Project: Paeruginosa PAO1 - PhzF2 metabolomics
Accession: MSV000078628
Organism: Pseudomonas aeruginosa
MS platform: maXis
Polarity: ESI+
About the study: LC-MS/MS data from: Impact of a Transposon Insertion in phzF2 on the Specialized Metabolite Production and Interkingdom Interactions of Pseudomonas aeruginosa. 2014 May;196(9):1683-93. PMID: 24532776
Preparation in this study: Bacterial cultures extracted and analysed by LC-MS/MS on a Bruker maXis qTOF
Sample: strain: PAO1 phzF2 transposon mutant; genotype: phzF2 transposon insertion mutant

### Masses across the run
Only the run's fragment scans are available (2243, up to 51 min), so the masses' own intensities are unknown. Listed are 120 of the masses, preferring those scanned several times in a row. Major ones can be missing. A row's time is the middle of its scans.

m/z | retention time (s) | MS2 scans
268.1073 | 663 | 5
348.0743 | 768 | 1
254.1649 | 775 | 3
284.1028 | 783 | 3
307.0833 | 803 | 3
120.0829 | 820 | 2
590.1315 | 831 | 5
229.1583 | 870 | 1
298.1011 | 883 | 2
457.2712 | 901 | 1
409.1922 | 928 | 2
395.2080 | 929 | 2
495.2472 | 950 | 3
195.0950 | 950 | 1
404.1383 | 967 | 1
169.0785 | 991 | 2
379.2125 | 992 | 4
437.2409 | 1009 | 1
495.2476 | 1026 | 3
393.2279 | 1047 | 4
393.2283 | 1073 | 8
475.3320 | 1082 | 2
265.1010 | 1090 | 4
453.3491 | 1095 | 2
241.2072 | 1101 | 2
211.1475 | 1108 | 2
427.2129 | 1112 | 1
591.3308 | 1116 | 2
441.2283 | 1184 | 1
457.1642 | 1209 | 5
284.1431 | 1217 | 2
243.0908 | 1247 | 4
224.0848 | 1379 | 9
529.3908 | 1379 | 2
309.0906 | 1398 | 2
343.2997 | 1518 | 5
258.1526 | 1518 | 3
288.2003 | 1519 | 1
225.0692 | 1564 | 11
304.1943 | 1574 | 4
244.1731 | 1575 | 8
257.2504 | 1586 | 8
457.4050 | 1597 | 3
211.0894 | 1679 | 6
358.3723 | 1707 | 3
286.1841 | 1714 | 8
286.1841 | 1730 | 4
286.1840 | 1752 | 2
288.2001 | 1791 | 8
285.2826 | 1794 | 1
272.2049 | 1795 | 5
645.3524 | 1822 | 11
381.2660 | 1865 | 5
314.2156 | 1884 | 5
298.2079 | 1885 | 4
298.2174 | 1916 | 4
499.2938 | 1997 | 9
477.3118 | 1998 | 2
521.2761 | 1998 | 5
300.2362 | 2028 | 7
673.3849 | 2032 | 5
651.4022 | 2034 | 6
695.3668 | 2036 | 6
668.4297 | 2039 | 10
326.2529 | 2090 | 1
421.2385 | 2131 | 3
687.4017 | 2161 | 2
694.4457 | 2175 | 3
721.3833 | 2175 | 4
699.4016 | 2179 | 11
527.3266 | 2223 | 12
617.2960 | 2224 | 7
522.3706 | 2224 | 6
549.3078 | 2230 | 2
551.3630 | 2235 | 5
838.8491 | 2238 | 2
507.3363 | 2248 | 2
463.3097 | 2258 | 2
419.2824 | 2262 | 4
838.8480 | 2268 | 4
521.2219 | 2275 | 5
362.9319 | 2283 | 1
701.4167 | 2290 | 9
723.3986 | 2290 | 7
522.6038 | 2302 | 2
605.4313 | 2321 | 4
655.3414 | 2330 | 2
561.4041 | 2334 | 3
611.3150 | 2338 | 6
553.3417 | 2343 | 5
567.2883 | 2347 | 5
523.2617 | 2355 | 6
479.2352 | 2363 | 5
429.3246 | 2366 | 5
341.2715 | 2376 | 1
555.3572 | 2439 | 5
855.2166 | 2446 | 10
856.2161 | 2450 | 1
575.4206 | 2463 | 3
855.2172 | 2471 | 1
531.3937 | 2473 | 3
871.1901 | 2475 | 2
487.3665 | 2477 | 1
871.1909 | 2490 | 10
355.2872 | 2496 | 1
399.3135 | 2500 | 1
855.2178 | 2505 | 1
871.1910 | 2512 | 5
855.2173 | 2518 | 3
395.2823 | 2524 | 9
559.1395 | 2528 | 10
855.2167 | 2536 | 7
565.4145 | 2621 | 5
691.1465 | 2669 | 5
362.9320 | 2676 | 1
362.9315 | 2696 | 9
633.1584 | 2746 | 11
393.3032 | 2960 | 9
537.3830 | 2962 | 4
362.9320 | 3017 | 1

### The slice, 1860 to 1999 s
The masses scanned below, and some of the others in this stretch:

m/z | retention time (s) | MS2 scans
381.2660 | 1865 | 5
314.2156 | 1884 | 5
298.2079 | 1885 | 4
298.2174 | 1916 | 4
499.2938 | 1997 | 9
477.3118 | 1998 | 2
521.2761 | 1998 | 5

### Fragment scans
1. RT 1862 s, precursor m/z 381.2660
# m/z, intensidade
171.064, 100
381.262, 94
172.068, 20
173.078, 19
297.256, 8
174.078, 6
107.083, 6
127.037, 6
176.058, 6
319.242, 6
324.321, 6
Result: Best ion formula, uncertain: C20H38NaO5+. Confidence 0.67.
Fragment ions: 127.037: C4H8NaO3+; 173.078: C6H14NaO4+; 381.262: C20H38NaO5+ (precursor)

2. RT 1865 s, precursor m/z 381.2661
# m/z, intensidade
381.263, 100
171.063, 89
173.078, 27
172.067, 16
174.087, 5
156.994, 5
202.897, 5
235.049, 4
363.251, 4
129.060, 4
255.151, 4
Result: Best ion formula, uncertain: C20H38NaO5+. Confidence 0.67.
Fragment ions: 171.063: C6H12NaO4+; 173.078: C6H14NaO4+; 363.251: C20H36NaO4+ (H2O lost); 381.263: C20H38NaO5+ (precursor)

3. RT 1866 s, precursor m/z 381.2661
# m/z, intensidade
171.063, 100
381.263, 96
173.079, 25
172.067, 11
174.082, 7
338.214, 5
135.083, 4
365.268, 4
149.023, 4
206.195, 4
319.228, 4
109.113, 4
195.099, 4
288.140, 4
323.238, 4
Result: Best ion formula, uncertain: C20H38NaO5+. Confidence 0.67.
Fragment ions: 171.063: C6H12NaO4+; 173.079: C6H14NaO4+; 381.263: C20H38NaO5+ (precursor)

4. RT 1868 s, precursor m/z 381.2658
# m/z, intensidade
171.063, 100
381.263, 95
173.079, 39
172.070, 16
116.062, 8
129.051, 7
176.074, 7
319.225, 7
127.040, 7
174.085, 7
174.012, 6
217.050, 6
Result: Best ion formula, uncertain: C20H38NaO5+. Confidence 0.67.
Fragment ions: 127.040: C6H7O3+; 129.051: C4H10NaO3+; 171.063: C6H12NaO4+; 381.263: C20H38NaO5+ (precursor)

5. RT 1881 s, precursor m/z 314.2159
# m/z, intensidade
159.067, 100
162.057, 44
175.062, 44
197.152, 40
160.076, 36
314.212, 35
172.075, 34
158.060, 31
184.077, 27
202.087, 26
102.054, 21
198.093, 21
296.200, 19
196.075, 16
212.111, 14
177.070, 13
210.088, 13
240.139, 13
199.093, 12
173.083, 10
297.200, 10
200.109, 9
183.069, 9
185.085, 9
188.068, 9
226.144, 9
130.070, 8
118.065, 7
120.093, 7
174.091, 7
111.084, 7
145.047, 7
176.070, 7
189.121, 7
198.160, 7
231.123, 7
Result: Likely formula C20H27NO2 ([M+H]+, ion C20H28NO2+). Confidence 0.87. Class: Quinolines and derivatives.
Fragment ions: 102.054: C4H8NO2+; 118.065: C8H8N+; 158.060: C10H8NO+; 160.076: C10H10NO+; 172.075: C11H10NO+; 174.091: C11H12NO+; 176.070: C10H10NO2+; 184.077: C12H10NO+; 197.152: C12H21O2+; 198.093: C13H12NO+; 202.087: C12H12NO2+; 240.139: C16H18NO+ (C4H10O lost); 296.200: C20H26NO+ (H2O lost); 314.212: C20H28NO2+ (precursor)

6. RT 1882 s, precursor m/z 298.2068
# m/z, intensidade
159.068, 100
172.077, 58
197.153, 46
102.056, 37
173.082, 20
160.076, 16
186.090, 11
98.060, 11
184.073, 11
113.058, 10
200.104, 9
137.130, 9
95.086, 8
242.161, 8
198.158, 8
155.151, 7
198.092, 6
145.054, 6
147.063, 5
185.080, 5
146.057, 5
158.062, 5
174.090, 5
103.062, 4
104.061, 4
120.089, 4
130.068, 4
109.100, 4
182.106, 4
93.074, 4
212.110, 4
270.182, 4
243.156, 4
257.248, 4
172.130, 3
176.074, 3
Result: No confident formula. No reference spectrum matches.

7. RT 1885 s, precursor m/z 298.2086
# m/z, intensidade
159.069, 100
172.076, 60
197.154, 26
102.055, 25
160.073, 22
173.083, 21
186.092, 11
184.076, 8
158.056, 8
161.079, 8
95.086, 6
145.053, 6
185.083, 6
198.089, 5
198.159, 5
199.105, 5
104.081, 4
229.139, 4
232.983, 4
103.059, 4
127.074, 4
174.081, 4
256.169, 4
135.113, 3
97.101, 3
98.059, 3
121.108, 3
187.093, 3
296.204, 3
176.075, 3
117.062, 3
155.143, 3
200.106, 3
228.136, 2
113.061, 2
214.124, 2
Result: No confident formula. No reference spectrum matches.

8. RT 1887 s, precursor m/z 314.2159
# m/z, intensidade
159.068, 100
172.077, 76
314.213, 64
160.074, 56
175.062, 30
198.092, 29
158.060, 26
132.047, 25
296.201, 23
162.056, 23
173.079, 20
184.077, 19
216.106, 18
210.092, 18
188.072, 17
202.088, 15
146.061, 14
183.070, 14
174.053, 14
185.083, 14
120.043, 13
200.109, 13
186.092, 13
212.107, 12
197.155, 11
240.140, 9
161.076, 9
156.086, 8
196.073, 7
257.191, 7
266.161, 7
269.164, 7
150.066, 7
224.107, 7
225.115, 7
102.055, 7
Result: Likely formula C20H27NO2 ([M+H]+, ion C20H28NO2+). Confidence 0.90. Class: Quinolines and derivatives.
Fragment ions: 102.055: C4H8NO2+; 120.043: C7H6NO+; 146.061: C9H8NO+; 158.060: C10H8NO+; 160.074: C10H10NO+; 162.056: C9H8NO2+; 172.077: C11H10NO+; 174.053: C10H8NO2+; 184.077: C12H10NO+; 186.092: C12H12NO+; 188.072: C11H10NO2+; 197.155: C12H21O2+; 198.092: C13H12NO+; 202.088: C12H12NO2+; 212.107: C14H14NO+; 240.140: C16H18NO+ (C4H10O lost); 257.191: C18H25O+ (C2H3NO lost); 296.201: C20H26NO+ (H2O lost); 314.213: C20H28NO2+ (precursor)

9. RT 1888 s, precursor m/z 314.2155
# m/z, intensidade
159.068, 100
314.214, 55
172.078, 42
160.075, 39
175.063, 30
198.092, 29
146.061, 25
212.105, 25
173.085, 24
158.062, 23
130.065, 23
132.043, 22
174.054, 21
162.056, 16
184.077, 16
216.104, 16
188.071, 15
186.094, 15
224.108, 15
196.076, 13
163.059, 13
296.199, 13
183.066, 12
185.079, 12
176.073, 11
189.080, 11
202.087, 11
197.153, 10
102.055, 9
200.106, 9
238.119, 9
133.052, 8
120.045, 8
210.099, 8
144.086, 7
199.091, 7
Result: Likely formula C20H27NO2 ([M+H]+, ion C20H28NO2+). Confidence 0.89. Class: Quinolines and derivatives.
Fragment ions: 102.055: C4H8NO2+; 120.045: C7H6NO+; 130.065: C9H8N+; 146.061: C9H8NO+; 158.062: C10H8NO+; 160.075: C10H10NO+; 162.056: C9H8NO2+; 174.054: C10H8NO2+; 184.077: C12H10NO+; 188.071: C11H10NO2+; 197.153: C12H21O2+; 198.092: C13H12NO+; 200.106: C13H14NO+; 202.087: C12H12NO2+; 216.104: C13H14NO2+ (C7H14 lost); 296.199: C20H26NO+ (H2O lost); 314.214: C20H28NO2+ (precursor)

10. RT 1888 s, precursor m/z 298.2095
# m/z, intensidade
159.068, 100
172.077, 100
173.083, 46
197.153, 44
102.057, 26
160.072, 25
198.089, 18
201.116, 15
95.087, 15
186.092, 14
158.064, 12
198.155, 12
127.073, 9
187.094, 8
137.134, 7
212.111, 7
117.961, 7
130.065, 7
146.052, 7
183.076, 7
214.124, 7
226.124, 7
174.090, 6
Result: No confident formula. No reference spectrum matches.

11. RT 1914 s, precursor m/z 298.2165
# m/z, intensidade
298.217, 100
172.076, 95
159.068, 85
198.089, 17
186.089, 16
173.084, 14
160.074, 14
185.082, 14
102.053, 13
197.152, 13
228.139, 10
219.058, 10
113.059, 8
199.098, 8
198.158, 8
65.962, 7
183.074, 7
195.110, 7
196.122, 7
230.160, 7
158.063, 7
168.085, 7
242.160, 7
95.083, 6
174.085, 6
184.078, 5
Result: Likely formula C20H27NO ([M+H]+, ion C20H28NO+). A better scan would help confirm this. Confidence 0.73.
Ranked candidates for C20H27NO [M+H]+: 2-undec-3-enyl-1H-quinolin-4-one, CCCCCCCC=CCCc1cc(=O)c2ccccc2[nH]1 (11%); 3-ethyl-2-non-2-enyl-1H-quinolin-4-one, CCCCCCC=CCc1[nH]c2ccccc2c(=O)c1CC (5%); 2-[(Z)-undec-4-enyl]-1H-quinolin-4-one, CCCCCCC=CCCCc1cc(=O)c2ccccc2[nH]1 (4%); none of these (80%)
Fragment ions: 172.076: C11H10NO+; 228.139: C15H18NO+ (C5H10 lost); 298.217: C20H28NO+ (precursor)

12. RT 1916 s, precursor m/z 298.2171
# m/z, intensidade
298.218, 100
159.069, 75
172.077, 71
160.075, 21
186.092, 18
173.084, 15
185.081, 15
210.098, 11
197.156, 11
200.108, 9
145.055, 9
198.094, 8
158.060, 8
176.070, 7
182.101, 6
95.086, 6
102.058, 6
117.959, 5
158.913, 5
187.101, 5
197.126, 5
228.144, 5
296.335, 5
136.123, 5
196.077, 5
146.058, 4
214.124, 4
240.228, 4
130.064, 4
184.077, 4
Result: Tentatively CCCCCCCCC=CCc1cc(=O)c2ccccc2[nH]1 or a related isomer (C20H27NO, [M+H]+). Confidence 0.51. Class: Quinolines and derivatives.
Fragment ions: 95.086: C7H11+; 130.064: C9H8N+; 158.060: C10H8NO+; 172.077: C11H10NO+; 184.077: C12H10NO+; 186.092: C12H12NO+; 200.108: C13H14NO+ (C7H14 lost); 214.124: C14H16NO+ (C6H12 lost); 298.218: C20H28NO+ (precursor)

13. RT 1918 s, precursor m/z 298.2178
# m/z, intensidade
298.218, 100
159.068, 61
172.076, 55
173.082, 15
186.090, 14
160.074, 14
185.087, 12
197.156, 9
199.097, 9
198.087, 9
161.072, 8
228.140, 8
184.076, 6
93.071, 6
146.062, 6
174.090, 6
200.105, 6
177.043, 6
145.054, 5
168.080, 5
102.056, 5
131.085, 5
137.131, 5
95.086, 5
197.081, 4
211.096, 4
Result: Tentatively CCCCCCCCC=CCc1cc(=O)c2ccccc2[nH]1 or a related isomer (C20H27NO, [M+H]+). Confidence 0.51. Class: Quinolines and derivatives.
Fragment ions: 93.071: C7H9+; 95.086: C7H11+; 131.085: C10H11+; 137.131: C10H17+; 146.062: C9H8NO+; 168.080: C12H10N+; 172.076: C11H10NO+; 184.076: C12H10NO+; 186.090: C12H12NO+; 228.140: C15H18NO+ (C5H10 lost); 298.218: C20H28NO+ (precursor)

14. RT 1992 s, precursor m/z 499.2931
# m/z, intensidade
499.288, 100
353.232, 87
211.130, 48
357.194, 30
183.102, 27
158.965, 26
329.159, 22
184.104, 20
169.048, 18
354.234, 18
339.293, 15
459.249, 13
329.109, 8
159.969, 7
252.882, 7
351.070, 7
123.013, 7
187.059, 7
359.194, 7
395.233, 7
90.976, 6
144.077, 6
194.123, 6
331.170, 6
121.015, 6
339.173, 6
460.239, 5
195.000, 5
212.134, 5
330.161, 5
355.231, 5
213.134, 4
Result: Tentatively CCCCCCCC(CC(=O)O)OC(=O)CC(CCCCC)OC1OC(C)C(O)C(O)C1O or a related isomer (C24H44O9, [M+Na]+). Confidence 0.52. Class: Fatty Acyls.
Ranked candidates for C24H44O9 [M+Na]+: CCCCCCCC(CC(=O)O)OC(=O)CC(CCCCC)OC1OC(C)C(O)C(O)C1O (14%); CCCCCCCC(CC(=O)OC(CCCCC)CC(=O)O)OC1OC(C)C(O)C(O)C1O (in silico) (5%); none of these (81%)
Fragment ions: 121.015: C3H5O5+; 169.048: C6H10NaO4+; 183.102: C10H15O3+; 211.130: C10H20NaO3+; 331.170: C14H28NaO7+; 339.293: C21H39O3+; 355.231: C16H35O8+; 357.194: C18H29O7+; 499.288: C24H44NaO9+ (precursor)

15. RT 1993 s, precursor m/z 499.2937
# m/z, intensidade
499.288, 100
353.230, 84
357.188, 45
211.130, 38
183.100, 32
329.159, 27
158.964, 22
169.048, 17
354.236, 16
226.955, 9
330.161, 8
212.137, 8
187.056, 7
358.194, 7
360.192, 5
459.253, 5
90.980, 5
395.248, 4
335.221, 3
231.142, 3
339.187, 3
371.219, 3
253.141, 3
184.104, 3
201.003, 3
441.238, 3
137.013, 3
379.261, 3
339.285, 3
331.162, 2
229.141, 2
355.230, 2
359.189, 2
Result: Tentatively CCCCCCCC(CC(=O)O)OC(=O)CC(CCCCC)OC1OC(C)C(O)C(O)C1O or a related isomer (C24H44O9, [M+Na]+). Confidence 0.52. Class: Fatty Acyls.
Ranked candidates for C24H44O9 [M+Na]+: CCCCCCCC(CC(=O)O)OC(=O)CC(CCCCC)OC1OC(C)C(O)C(O)C1O (14%); CCCCCCCC(CC(=O)OC(CCCCC)CC(=O)O)OC1OC(C)C(O)C(O)C1O (in silico) (5%); none of these (81%)
Fragment ions: 90.980: C3NaO2+; 169.048: C6H10NaO4+; 211.130: C10H20NaO3+; 335.221: C18H32NaO4+; 353.230: C18H34NaO5+; 459.253: C21H40NaO9+ (C3H4 lost); 499.288: C24H44NaO9+ (precursor)

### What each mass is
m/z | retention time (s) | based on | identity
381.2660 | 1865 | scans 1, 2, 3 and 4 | tentatively C20H38NaO5+
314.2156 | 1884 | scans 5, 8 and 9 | probably C20H27NO2 [M+H]+
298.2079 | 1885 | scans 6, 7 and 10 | unlabelled
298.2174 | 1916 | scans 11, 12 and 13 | tentatively CCCCCCCCC=CCc1cc(=O)c2ccccc2[nH]1 or an isomer, C20H27NO [M+H]+
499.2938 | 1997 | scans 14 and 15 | tentatively CCCCCCCC(CC(=O)O)OC(=O)CC(CCCCC)OC1OC(C)C(O)C(O)C1O or an isomer, C24H44O9 [M+Na]+
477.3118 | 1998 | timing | probably [M+H]+ of the molecule that gives 499.2938 (C24H44O9)
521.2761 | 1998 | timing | probably [M+2Na-H]+ of the molecule that gives 499.2938 (C24H44O9)

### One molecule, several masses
- At 1997 s, 3 masses probably come from one molecule, tentatively CCCCCCCC(CC(=O)O)OC(=O)CC(CCCCC)OC1OC(C)C(O)C(O)C1O or an isomer (C24H44O9): 499.2938 [M+Na]+, 477.3118 [M+H]+ and 521.2761 [M+2Na-H]+.